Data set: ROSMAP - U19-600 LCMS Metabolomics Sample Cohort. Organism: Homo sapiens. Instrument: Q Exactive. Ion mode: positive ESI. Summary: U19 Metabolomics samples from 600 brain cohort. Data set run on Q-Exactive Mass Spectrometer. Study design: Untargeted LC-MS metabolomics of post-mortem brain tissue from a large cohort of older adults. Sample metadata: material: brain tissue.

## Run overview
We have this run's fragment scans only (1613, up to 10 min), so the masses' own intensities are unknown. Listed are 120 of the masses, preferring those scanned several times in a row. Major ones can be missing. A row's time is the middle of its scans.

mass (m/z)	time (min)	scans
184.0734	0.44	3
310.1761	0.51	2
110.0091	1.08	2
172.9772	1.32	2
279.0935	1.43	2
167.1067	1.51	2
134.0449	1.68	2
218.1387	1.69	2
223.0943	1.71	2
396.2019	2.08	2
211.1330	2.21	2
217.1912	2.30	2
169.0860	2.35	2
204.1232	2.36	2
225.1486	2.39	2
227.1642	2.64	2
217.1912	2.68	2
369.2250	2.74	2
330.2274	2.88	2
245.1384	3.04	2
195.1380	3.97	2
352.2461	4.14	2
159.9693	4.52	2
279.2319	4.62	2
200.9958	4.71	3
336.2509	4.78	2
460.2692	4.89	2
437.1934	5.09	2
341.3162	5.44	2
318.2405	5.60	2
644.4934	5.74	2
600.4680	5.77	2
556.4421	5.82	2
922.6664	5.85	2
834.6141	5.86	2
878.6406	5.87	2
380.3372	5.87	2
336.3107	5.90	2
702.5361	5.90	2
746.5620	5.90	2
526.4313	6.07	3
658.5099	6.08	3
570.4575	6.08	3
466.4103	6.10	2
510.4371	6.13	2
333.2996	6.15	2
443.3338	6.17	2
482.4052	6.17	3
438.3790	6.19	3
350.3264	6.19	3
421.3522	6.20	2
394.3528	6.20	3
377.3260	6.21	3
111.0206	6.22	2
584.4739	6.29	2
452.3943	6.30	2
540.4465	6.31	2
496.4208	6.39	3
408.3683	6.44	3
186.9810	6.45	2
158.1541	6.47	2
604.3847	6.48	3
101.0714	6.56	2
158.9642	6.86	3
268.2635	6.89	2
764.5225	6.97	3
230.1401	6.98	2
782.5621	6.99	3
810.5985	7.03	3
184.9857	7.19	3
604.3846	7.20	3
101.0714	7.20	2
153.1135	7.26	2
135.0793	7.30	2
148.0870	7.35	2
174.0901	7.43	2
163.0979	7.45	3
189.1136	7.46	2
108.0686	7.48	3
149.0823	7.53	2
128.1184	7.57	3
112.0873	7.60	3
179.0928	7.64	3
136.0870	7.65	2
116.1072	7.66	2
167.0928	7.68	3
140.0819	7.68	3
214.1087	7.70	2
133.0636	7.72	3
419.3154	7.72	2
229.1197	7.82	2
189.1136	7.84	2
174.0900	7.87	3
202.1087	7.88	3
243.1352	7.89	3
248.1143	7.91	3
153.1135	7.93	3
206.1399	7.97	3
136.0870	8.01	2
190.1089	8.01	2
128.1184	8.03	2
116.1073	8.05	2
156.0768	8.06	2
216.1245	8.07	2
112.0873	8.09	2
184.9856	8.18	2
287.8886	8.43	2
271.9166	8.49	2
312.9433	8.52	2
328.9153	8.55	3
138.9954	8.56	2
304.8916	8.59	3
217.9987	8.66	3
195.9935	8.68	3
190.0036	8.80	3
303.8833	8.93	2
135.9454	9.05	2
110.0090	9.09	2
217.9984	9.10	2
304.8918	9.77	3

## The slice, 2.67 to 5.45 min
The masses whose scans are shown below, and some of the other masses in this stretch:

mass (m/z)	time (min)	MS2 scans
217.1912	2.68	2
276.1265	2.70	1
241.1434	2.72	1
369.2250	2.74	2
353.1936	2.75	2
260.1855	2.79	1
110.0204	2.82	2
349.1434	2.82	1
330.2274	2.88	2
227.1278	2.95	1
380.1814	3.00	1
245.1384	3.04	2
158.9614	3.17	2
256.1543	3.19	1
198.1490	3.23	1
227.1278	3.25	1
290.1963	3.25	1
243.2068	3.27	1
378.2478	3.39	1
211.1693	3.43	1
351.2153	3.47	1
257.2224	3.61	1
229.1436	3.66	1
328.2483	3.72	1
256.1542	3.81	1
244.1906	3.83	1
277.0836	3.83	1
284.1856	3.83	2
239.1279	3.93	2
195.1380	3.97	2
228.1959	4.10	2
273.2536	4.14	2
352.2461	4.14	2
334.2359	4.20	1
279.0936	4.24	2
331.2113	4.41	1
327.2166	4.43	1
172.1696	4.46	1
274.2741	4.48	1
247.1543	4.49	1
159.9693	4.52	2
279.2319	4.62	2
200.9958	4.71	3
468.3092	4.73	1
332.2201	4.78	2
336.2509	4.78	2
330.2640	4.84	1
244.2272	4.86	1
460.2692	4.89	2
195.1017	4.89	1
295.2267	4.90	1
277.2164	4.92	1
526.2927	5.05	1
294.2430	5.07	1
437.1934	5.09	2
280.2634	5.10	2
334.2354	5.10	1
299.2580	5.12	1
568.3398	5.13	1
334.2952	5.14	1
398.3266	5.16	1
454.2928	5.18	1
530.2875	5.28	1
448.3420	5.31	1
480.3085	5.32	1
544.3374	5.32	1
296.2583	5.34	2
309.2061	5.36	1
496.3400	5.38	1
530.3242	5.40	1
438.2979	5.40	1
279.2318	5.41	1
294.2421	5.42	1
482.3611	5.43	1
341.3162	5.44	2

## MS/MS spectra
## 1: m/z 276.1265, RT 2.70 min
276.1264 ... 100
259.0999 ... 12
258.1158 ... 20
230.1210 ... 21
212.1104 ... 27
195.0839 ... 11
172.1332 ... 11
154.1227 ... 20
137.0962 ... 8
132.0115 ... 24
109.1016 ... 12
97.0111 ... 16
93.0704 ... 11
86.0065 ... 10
Tentatively 2-(7-carboxyheptyl)-1,3-thiazolidine-4-carboxylic acid, O=C(O)CCCCCCCC1NC(C(=O)O)CS1 (C12H21NO4S, [M+H]+).
Fragment ions:
- m/z 276.1264 C12H22NO4S+ (precursor)
- m/z 259.0999 C12H19O4S+ (loss of NH3)
- m/z 258.1158 C12H20NO3S+ (loss of H2O)
- m/z 230.1210 C11H20NO2S+ (loss of CH2O2)
- m/z 212.1104 C11H18NOS+ (loss of CH2O2 + H2O)
- m/z 195.0839 C11H15OS+
- m/z 172.1332 C9H18NO2+
- m/z 154.1227 C9H16NO+
- m/z 137.0962 C9H13O+
- m/z 132.0115 C4H6NO2S+
- m/z 109.1016 C8H13+
- m/z 97.0111 C5H5S+
- m/z 93.0704 C7H9+
- m/z 86.0065 C3H4NS+
Chance of each structure for C12H21NO4S [M+H]+:
- 2-(7-carboxyheptyl)-1,3-thiazolidine-4-carboxylic acid, O=C(O)CCCCCCCC1NC(C(=O)O)CS1, p=0.68
- not listed, p=0.32

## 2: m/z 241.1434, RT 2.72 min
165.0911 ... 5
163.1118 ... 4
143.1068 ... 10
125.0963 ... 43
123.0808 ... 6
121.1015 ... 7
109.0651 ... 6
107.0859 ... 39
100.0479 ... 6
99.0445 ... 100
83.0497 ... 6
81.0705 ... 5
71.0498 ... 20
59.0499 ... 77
Ion C13H21O4+, likely [M+H]+ of C13H20O4; structure open.
Fragment ions:
- m/z 165.0911 C10H13O2+ (loss of C3H8O2)
- m/z 163.1118 C11H15O+ (loss of C2H6O3)
- m/z 143.1068 C8H15O2+ (loss of C5H6O2)
- m/z 125.0963 C8H13O+
- m/z 123.0808 C8H11O+
- m/z 121.1015 C9H13+
- m/z 109.0651 C7H9O+
- m/z 107.0859 C8H11+
- m/z 99.0445 C5H7O2+
- m/z 83.0497 C5H7O+
- m/z 81.0705 C6H9+
- m/z 71.0498 C4H7O+
- m/z 59.0499 C3H7O+
Chance of each structure for C13H20O4 [M+H]+:
- 6,6-dimethylundecane-2,5,7,10-tetrone, CC(=O)CCC(=O)C(C)(C)C(=O)CCC(C)=O (in silico), p=0.13
- tridecane-2,5,9,12-tetrone, CC(=O)CCC(=O)CCCC(=O)CCC(C)=O, p=0.08
- CC12CCC3(OO1)C(C)(C)CCC(=O)C3(C)O2, p=0.03
- not listed, p=0.76

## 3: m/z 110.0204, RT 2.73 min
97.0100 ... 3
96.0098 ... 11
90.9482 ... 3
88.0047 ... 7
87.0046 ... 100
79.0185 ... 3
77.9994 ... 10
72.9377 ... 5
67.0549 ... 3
Likely inorganic or metal-containing ion. A better scan would help confirm this.

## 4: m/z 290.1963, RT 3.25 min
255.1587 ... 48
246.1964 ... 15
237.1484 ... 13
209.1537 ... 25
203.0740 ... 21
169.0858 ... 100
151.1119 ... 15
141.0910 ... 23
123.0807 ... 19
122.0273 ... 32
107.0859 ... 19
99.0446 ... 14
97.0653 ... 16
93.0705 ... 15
Ion C14H28NO5+, likely [M+NH4]+ of C14H24O5; structure open.
Fragment ions:
- m/z 237.1484 C14H21O3+ (loss of 2 H2O + NH3)
- m/z 209.1537 C13H21O2+
- m/z 151.1119 C10H15O+
- m/z 141.0910 C8H13O2+
- m/z 123.0807 C8H11O+
- m/z 107.0859 C8H11+
- m/z 99.0446 C5H7O2+
- m/z 97.0653 C6H9O+
- m/z 93.0705 C7H9+

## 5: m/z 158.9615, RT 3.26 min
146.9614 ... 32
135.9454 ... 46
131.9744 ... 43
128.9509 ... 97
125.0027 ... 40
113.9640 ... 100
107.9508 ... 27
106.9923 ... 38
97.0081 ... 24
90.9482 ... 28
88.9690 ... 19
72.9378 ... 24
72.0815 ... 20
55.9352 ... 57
Likely salt cluster ion.

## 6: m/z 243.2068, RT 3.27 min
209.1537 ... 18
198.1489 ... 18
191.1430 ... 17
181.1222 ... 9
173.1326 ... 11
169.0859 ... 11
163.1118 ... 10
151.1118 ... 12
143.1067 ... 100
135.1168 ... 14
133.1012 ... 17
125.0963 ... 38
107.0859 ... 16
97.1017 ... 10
Ion formula probably C13H27N2O2+. The call may need more than this one scan.
Fragment ions:
- m/z 198.1489 C11H20NO2+ (loss of C2H7N)
- m/z 151.1118 C10H15O+
- m/z 143.1067 C8H15O2+
- m/z 135.1168 C10H15+
- m/z 133.1012 C10H13+
- m/z 125.0963 C8H13O+
- m/z 107.0859 C8H11+
- m/z 97.1017 C7H13+
Chance of each structure for C13H26N2O2 [M+H]+:
- N-[4-(butanoylamino)butyl]-3-methylbutanamide, CCCC(=O)NCCCCNC(=O)CC(C)C, p=0.15
- CCCCC(=O)NCCCCNC(=O)CCC (in silico), p=0.03
- not listed, p=0.82

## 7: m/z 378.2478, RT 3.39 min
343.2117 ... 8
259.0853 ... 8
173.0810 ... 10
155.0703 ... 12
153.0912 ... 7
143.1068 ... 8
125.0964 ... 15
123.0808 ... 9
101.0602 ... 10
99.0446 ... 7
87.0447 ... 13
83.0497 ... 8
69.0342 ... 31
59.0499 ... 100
Ion C18H36NO7+, likely [M+NH4]+ of C18H32O7; structure open.
Fragment ions:
- m/z 343.2117 C18H31O6+ (loss of H2O + NH3)
- m/z 173.0810 C8H13O4+
- m/z 155.0703 C8H11O3+
- m/z 153.0912 C9H13O2+
- m/z 143.1068 C8H15O2+
- m/z 125.0964 C8H13O+
- m/z 123.0808 C8H11O+
- m/z 101.0602 C5H9O2+
- m/z 99.0446 C5H7O2+
- m/z 87.0447 C4H7O2+
- m/z 83.0497 C5H7O+
- m/z 69.0342 C4H5O+
- m/z 59.0499 C3H7O+

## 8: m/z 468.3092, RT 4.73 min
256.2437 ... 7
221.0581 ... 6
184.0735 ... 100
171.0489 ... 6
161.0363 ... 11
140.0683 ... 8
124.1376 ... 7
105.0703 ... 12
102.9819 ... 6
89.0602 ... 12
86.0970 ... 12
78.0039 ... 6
Composition C22H47NO7P+; not identified further. Class: Glycerophospholipids.
Fragment ions:
- m/z 221.0581 C8H14O5P+
- m/z 184.0735 C5H15NO4P+
- m/z 161.0363 C6H10O3P+
- m/z 105.0703 C8H9+
- m/z 89.0602 C4H9O2+
- m/z 86.0970 C5H12N+

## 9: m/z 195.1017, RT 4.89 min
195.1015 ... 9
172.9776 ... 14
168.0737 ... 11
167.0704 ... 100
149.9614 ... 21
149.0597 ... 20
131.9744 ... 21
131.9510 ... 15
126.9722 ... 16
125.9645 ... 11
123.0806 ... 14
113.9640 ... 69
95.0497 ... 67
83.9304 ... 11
Ion C11H15O3+, likely [M+H]+ of C11H14O3; structure open.
Fragment ions:
- m/z 195.1015 C11H15O3+ (precursor)
- m/z 167.0704 C9H11O3+ (loss of C2H4)
- m/z 149.0597 C9H9O2+ (loss of C2H6O)
- m/z 123.0806 C8H11O+ (loss of C3H4O2)
- m/z 95.0497 C6H7O+
Chance of each structure for C11H14O3 [M+H]+:
- Ethyl 4-ethoxybenzoate, CCOC(=O)c1ccc(OCC)cc1, p=0.46
- not listed, p=0.54

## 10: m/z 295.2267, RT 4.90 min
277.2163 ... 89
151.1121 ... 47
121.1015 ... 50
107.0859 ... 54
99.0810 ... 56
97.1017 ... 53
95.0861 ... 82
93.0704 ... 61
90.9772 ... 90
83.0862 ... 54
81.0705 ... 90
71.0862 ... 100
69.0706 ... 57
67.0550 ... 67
Composition C18H31O3+; not identified further.
Fragment ions:
- m/z 277.2163 C18H29O2+ (loss of H2O)
- m/z 151.1121 C10H15O+
- m/z 121.1015 C9H13+
- m/z 107.0859 C8H11+
- m/z 99.0810 C6H11O+
- m/z 97.1017 C7H13+
- m/z 95.0861 C7H11+
- m/z 93.0704 C7H9+
- m/z 83.0862 C6H11+
- m/z 81.0705 C6H9+
- m/z 71.0862 C5H11+
- m/z 69.0706 C5H9+
- m/z 67.0550 C5H7+

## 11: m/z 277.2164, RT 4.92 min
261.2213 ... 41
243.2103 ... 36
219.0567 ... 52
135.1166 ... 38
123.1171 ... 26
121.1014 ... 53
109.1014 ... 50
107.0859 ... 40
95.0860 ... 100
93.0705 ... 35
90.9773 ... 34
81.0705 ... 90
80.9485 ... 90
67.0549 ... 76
Composition C18H29O2+; not identified further.
Fragment ions:
- m/z 135.1166 C10H15+
- m/z 123.1171 C9H15+
- m/z 121.1014 C9H13+
- m/z 109.1014 C8H13+
- m/z 107.0859 C8H11+
- m/z 95.0860 C7H11+
- m/z 93.0705 C7H9+
- m/z 81.0705 C6H9+
- m/z 67.0549 C5H7+

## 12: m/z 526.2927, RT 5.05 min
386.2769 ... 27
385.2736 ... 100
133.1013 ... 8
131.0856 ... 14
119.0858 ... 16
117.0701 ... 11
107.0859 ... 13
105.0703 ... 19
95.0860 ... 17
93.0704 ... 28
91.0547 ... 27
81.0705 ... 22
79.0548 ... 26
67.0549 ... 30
Fragments are those of a lysophosphatidylethanolamine. Mass fits LPE 22:6, C27H44NO7P, as [M+H]+.
Fragment ions:
- m/z 133.1013 C10H13+
- m/z 131.0856 C10H11+
- m/z 119.0858 C9H11+
- m/z 117.0701 C9H9+
- m/z 107.0859 C8H11+
- m/z 105.0703 C8H9+
- m/z 95.0860 C7H11+
- m/z 93.0704 C7H9+
- m/z 91.0547 C7H7+
- m/z 81.0705 C6H9+
- m/z 79.0548 C6H7+
- m/z 67.0549 C5H7+

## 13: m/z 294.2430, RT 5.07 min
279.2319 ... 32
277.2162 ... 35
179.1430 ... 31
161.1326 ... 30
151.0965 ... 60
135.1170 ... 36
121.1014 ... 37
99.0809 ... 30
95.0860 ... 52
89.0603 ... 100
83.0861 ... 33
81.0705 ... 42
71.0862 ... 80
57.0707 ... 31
Composition C18H32NO2+; not identified further.
Fragment ions:
- m/z 277.2162 C18H29O2+ (loss of NH3)
- m/z 179.1430 C12H19O+
- m/z 161.1326 C12H17+
- m/z 135.1170 C10H15+
- m/z 121.1014 C9H13+
- m/z 99.0809 C6H11O+
- m/z 95.0860 C7H11+
- m/z 83.0861 C6H11+
- m/z 81.0705 C6H9+
- m/z 71.0862 C5H11+
- m/z 57.0707 C4H9+

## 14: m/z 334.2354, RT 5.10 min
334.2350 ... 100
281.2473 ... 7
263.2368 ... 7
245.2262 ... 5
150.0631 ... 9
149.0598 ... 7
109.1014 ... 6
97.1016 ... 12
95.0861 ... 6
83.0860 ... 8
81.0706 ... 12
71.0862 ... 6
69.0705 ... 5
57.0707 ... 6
Composition C18H33NNaO3+; not identified further. Another ion of the same compound would help confirm this.
Fragment ions:
- m/z 334.2350 C18H33NNaO3+ (precursor)
- m/z 263.2368 C18H31O+ (loss of H2NNaO2)
- m/z 245.2262 C18H29+
- m/z 149.0598 C9H9O2+
- m/z 109.1014 C8H13+
- m/z 97.1016 C7H13+
- m/z 95.0861 C7H11+
- m/z 83.0860 C6H11+
- m/z 81.0706 C6H9+
- m/z 71.0862 C5H11+
- m/z 69.0705 C5H9+
- m/z 57.0707 C4H9+

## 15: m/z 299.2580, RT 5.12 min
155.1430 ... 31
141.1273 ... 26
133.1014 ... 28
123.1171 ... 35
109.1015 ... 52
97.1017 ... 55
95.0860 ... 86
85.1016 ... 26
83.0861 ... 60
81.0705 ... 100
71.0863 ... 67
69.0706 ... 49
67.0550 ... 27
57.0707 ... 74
Composition C18H35O3+; not identified further. Class: Fatty Acyls. May be an in-source fragment.
Fragment ions:
- m/z 155.1430 C10H19O+
- m/z 141.1273 C9H17O+
- m/z 133.1014 C10H13+
- m/z 123.1171 C9H15+
- m/z 109.1015 C8H13+
- m/z 97.1017 C7H13+
- m/z 95.0860 C7H11+
- m/z 85.1016 C6H13+
- m/z 83.0861 C6H11+
- m/z 81.0705 C6H9+
- m/z 71.0863 C5H11+
- m/z 69.0706 C5H9+
- m/z 67.0550 C5H7+
- m/z 57.0707 C4H9+

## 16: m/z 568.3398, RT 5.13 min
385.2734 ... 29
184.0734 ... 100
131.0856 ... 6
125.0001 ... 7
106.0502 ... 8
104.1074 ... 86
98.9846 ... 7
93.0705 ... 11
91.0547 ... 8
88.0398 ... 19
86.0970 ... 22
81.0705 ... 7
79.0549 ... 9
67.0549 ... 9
lysophosphatidylcholine; LPC 22:6; C30H50NO7P; [M+H]+.
Fragment ions:
- m/z 385.2734 C18H42O6P+
- m/z 184.0734 C5H15NO4P+
- m/z 131.0856 C10H11+
- m/z 125.0001 C2H6O4P+
- m/z 106.0502 C3H8NO3+
- m/z 104.1074 C5H14NO+
- m/z 98.9846 H4O4P+
- m/z 93.0705 C7H9+
- m/z 91.0547 C7H7+
- m/z 88.0398 C3H6NO2+
- m/z 86.0970 C5H12N+
- m/z 81.0705 C6H9+
- m/z 79.0549 C6H7+
- m/z 67.0549 C5H7+

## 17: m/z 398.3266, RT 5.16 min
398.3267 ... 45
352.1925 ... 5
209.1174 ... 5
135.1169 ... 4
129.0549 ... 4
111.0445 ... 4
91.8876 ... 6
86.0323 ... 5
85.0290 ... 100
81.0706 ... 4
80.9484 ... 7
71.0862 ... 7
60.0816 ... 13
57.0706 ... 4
Fragments are those of a acylcarnitine. Mass fits CAR 16:1, C23H43NO4, as [M+H]+.
Fragment ions:
- m/z 398.3267 C23H44NO4+ (precursor)
- m/z 209.1174 C12H17O3+
- m/z 135.1169 C10H15+
- m/z 129.0549 C6H9O3+
- m/z 85.0290 C4H5O2+
- m/z 81.0706 C6H9+
- m/z 71.0862 C5H11+
- m/z 60.0816 C3H10N+
- m/z 57.0706 C4H9+

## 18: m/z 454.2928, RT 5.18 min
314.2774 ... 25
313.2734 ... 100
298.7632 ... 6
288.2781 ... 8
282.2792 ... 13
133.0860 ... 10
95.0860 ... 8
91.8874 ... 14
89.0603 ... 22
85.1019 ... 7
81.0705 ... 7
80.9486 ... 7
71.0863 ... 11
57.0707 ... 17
Fragments are those of a lysophosphatidylethanolamine. Mass fits LPE 16:0, C21H44NO7P, as [M+H]+.
Fragment ions:
- m/z 282.2792 C18H36NO+
- m/z 133.0860 C6H13O3+
- m/z 95.0860 C7H11+
- m/z 89.0603 C4H9O2+
- m/z 85.1019 C6H13+
- m/z 81.0705 C6H9+
- m/z 71.0863 C5H11+
- m/z 57.0707 C4H9+

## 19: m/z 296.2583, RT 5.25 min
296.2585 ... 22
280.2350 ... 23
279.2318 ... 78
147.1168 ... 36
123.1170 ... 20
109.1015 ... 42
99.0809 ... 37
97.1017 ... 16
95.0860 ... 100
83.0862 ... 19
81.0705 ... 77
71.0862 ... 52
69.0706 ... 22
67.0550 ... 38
Composition C18H34NO2+; not identified further.
Fragment ions:
- m/z 296.2585 C18H34NO2+ (precursor)
- m/z 279.2318 C18H31O2+ (loss of NH3)
- m/z 147.1168 C11H15+
- m/z 123.1170 C9H15+
- m/z 109.1015 C8H13+
- m/z 99.0809 C6H11O+
- m/z 97.1017 C7H13+
- m/z 95.0860 C7H11+
- m/z 83.0862 C6H11+
- m/z 81.0705 C6H9+
- m/z 71.0862 C5H11+
- m/z 69.0706 C5H9+
- m/z 67.0550 C5H7+

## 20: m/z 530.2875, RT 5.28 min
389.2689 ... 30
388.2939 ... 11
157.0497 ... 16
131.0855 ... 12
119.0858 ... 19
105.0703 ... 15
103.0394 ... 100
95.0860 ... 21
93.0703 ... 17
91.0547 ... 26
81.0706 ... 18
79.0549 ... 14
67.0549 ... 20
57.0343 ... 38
Composition C26H45NO8P+; not identified further. Class: Glycerophospholipids.
Fragment ions:
- m/z 389.2689 C24H37O4+
- m/z 157.0497 C7H9O4+
- m/z 131.0855 C10H11+
- m/z 119.0858 C9H11+
- m/z 105.0703 C8H9+
- m/z 103.0394 C4H7O3+
- m/z 95.0860 C7H11+
- m/z 93.0703 C7H9+
- m/z 91.0547 C7H7+
- m/z 81.0706 C6H9+
- m/z 79.0549 C6H7+
- m/z 67.0549 C5H7+
- m/z 57.0343 C3H5O+

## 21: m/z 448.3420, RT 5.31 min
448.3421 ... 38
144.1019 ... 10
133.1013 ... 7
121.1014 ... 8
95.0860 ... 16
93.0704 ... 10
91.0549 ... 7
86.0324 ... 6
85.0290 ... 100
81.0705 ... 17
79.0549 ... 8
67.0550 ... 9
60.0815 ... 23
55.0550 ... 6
CAR 20:4, C27H45NO4, [M+H]+ (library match). Double-bond position and branching are not determined. Belongs to acylcarnitine.
Fragment ions:
- m/z 448.3421 C27H46NO4+ (precursor)
- m/z 144.1019 C7H14NO2+
- m/z 133.1013 C10H13+
- m/z 121.1014 C9H13+
- m/z 95.0860 C7H11+
- m/z 93.0704 C7H9+
- m/z 91.0549 C7H7+
- m/z 85.0290 C4H5O2+
- m/z 81.0705 C6H9+
- m/z 79.0549 C6H7+
- m/z 67.0550 C5H7+
- m/z 60.0815 C3H10N+
- m/z 55.0550 C4H7+

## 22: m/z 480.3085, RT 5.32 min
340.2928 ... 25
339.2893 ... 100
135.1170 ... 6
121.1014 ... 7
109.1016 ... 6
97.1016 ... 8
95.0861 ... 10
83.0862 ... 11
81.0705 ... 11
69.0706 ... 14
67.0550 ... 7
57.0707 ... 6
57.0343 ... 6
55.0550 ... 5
[M+H]+ of LPE 18:1, C23H46NO7P (rule-based lipid annotation).
Fragment ions:
- m/z 135.1170 C10H15+
- m/z 121.1014 C9H13+
- m/z 109.1016 C8H13+
- m/z 97.1016 C7H13+
- m/z 95.0861 C7H11+
- m/z 83.0862 C6H11+
- m/z 81.0705 C6H9+
- m/z 69.0706 C5H9+
- m/z 67.0550 C5H7+
- m/z 57.0707 C4H9+
- m/z 57.0343 C3H5O+
- m/z 55.0550 C4H7+

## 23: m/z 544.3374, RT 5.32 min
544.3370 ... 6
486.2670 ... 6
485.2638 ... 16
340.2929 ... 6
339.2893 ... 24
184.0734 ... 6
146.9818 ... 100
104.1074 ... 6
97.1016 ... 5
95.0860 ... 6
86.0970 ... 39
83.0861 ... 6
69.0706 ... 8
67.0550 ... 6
[M+Na]+ of LPC 18:1, C26H52NO7P.
Fragment ions:
- m/z 544.3370 C26H52NNaO7P+ (precursor)
- m/z 146.9818 C2H5NaO4P+
- m/z 104.1074 C5H14NO+
- m/z 97.1016 C7H13+
- m/z 95.0860 C7H11+
- m/z 86.0970 C5H12N+
- m/z 83.0861 C6H11+
- m/z 69.0706 C5H9+
- m/z 67.0550 C5H7+

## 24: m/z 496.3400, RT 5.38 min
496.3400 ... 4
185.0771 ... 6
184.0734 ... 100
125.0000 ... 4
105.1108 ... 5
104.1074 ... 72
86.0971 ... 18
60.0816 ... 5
Level 3: LPC 16:0 | C24H50NO7P | [M+H]+.
Fragment ions:
- m/z 496.3400 C24H51NO7P+ (precursor)
- m/z 184.0734 C5H15NO4P+
- m/z 125.0000 C2H6O4P+
- m/z 104.1074 C5H14NO+
- m/z 86.0971 C5H12N+
- m/z 60.0816 C3H10N+

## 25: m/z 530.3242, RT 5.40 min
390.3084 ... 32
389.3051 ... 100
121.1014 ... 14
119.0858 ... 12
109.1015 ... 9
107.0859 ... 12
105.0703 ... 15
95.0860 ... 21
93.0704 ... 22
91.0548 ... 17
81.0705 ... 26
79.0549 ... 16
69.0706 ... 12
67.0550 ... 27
LPE 22:4, C27H48NO7P, [M+H]+; lysophosphatidylethanolamine by its class-specific fragments.
Fragment ions:
- m/z 121.1014 C9H13+
- m/z 119.0858 C9H11+
- m/z 109.1015 C8H13+
- m/z 107.0859 C8H11+
- m/z 105.0703 C8H9+
- m/z 95.0860 C7H11+
- m/z 93.0704 C7H9+
- m/z 91.0548 C7H7+
- m/z 81.0705 C6H9+
- m/z 79.0549 C6H7+
- m/z 69.0706 C5H9+
- m/z 67.0550 C5H7+

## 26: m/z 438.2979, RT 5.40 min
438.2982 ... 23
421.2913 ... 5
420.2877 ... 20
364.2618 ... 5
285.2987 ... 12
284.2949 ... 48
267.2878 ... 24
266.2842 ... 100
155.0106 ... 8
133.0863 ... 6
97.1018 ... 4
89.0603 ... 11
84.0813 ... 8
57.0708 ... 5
Ion C21H45NO6P+, likely [M+H]+ of C21H44NO6P; structure open. Class: Glycerophospholipids.
Fragment ions:
- m/z 438.2982 C21H45NO6P+ (precursor)
- m/z 420.2877 C21H43NO5P+ (loss of H2O)
- m/z 364.2618 C18H39NO4P+ (loss of C3H6O2)
- m/z 284.2949 C18H38NO+
- m/z 266.2842 C18H36N+
- m/z 155.0106 C3H8O5P+
- m/z 97.1018 C7H13+
- m/z 84.0813 C5H10N+
- m/z 57.0708 C4H9+

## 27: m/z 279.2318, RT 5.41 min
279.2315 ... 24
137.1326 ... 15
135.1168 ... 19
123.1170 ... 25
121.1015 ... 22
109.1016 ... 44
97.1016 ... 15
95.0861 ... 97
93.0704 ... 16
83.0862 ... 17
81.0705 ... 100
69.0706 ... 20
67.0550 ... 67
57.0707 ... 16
Composition C18H31O2+; not identified further. Class: Fatty Acyls.
Fragment ions:
- m/z 279.2315 C18H31O2+ (precursor)
- m/z 137.1326 C10H17+
- m/z 135.1168 C10H15+
- m/z 123.1170 C9H15+
- m/z 121.1015 C9H13+
- m/z 109.1016 C8H13+
- m/z 97.1016 C7H13+
- m/z 95.0861 C7H11+
- m/z 93.0704 C7H9+
- m/z 83.0862 C6H11+
- m/z 81.0705 C6H9+
- m/z 69.0706 C5H9+
- m/z 67.0550 C5H7+
- m/z 57.0707 C4H9+

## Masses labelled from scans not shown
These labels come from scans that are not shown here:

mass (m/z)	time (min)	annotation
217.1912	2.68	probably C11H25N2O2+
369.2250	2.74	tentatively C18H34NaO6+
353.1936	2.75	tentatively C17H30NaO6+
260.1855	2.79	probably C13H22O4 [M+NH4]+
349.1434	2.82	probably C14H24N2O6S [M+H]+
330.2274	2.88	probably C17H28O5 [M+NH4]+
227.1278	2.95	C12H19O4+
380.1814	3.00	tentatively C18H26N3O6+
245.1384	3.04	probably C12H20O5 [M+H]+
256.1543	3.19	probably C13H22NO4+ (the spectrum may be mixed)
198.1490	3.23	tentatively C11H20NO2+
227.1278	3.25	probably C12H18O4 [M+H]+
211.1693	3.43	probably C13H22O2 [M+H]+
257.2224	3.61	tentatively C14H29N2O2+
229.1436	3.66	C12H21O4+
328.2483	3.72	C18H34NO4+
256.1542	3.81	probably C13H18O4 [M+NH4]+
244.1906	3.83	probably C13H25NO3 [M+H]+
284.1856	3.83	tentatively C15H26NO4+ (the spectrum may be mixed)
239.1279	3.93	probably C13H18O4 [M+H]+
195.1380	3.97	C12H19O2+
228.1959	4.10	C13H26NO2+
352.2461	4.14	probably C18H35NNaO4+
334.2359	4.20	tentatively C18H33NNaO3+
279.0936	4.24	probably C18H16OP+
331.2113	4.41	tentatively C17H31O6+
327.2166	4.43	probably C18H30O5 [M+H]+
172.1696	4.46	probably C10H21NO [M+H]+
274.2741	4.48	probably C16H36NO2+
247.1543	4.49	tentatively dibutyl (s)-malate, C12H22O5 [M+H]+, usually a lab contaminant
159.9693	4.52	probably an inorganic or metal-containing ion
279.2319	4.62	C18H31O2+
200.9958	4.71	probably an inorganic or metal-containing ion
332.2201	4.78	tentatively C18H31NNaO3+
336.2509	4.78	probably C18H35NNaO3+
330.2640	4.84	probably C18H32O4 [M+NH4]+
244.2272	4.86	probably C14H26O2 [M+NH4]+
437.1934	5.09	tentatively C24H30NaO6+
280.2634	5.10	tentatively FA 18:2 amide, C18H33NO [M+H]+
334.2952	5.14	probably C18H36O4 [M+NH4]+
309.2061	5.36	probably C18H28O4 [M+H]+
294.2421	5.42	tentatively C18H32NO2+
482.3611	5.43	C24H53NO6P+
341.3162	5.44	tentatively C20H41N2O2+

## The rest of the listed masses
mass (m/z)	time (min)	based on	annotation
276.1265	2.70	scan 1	tentatively 2-(7-carboxyheptyl)-1,3-thiazolidine-4-carboxylic acid, C12H21NO4S [M+H]+
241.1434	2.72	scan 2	probably C13H20O4 [M+H]+
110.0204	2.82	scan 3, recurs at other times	probably an inorganic or metal-containing ion (perhaps background, or a peak's tail)
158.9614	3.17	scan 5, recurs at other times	probably a salt cluster ion (perhaps background, or a peak's tail)
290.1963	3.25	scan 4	probably C14H24O5 [M+NH4]+
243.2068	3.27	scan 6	tentatively C13H27N2O2+
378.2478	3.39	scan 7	probably C18H32O7 [M+NH4]+
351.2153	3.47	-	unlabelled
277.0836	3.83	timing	probably [M+K]+ of the molecule that gives 256.1542 (C13H18O4)
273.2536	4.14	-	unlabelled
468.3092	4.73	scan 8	C22H47NO7P+
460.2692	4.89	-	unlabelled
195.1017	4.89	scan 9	probably C11H14O3 [M+H]+
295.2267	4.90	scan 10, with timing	probably [M+H-H2O]+ of the molecule that gives 330.2640 (C18H32O4)
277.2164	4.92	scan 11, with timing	probably [M+H-2H2O]+ of the molecule that gives 330.2640 (C18H32O4)
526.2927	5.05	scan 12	LPE 22:6, C27H44NO7P [M+H]+
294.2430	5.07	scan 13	C18H32NO2+
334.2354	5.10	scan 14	probably C18H33NNaO3+
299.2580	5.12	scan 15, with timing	probably [M+H-H2O]+ of the molecule that gives 334.2952 (C18H36O4)
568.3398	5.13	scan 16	LPC 22:6, C30H50NO7P [M+H]+
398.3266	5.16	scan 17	CAR 16:1, C23H43NO4 [M+H]+
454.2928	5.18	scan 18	LPE 16:0, C21H44NO7P [M+H]+
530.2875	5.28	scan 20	C26H45NO8P+
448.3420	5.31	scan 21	putatively CAR 20:4, C27H45NO4 [M+H]+
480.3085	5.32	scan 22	LPE 18:1, C23H46NO7P [M+H]+
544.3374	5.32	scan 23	LPC 18:1, C26H52NO7P [M+Na]+
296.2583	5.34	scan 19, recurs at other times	C18H34NO2+ (perhaps background, or a peak's tail)
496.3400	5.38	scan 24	LPC 16:0, C24H50NO7P [M+H]+
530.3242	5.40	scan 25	LPE 22:4, C27H48NO7P [M+H]+
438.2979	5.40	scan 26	probably C21H44NO6P [M+H]+
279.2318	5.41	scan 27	C18H31O2+

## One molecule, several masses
- At 3.81 min, 2 masses probably come from one molecule, C13H18O4: 256.1542 [M+NH4]+ and 277.0836 [M+K]+.
- At 4.84 min, 3 masses probably come from one molecule, C18H32O4: 330.2640 [M+NH4]+, 295.2267 [M+H-H2O]+ and 277.2164 [M+H-2H2O]+.
- At 5.14 min, 2 masses probably come from one molecule, C18H36O4: 334.2952 [M+NH4]+ and 299.2580 [M+H-H2O]+.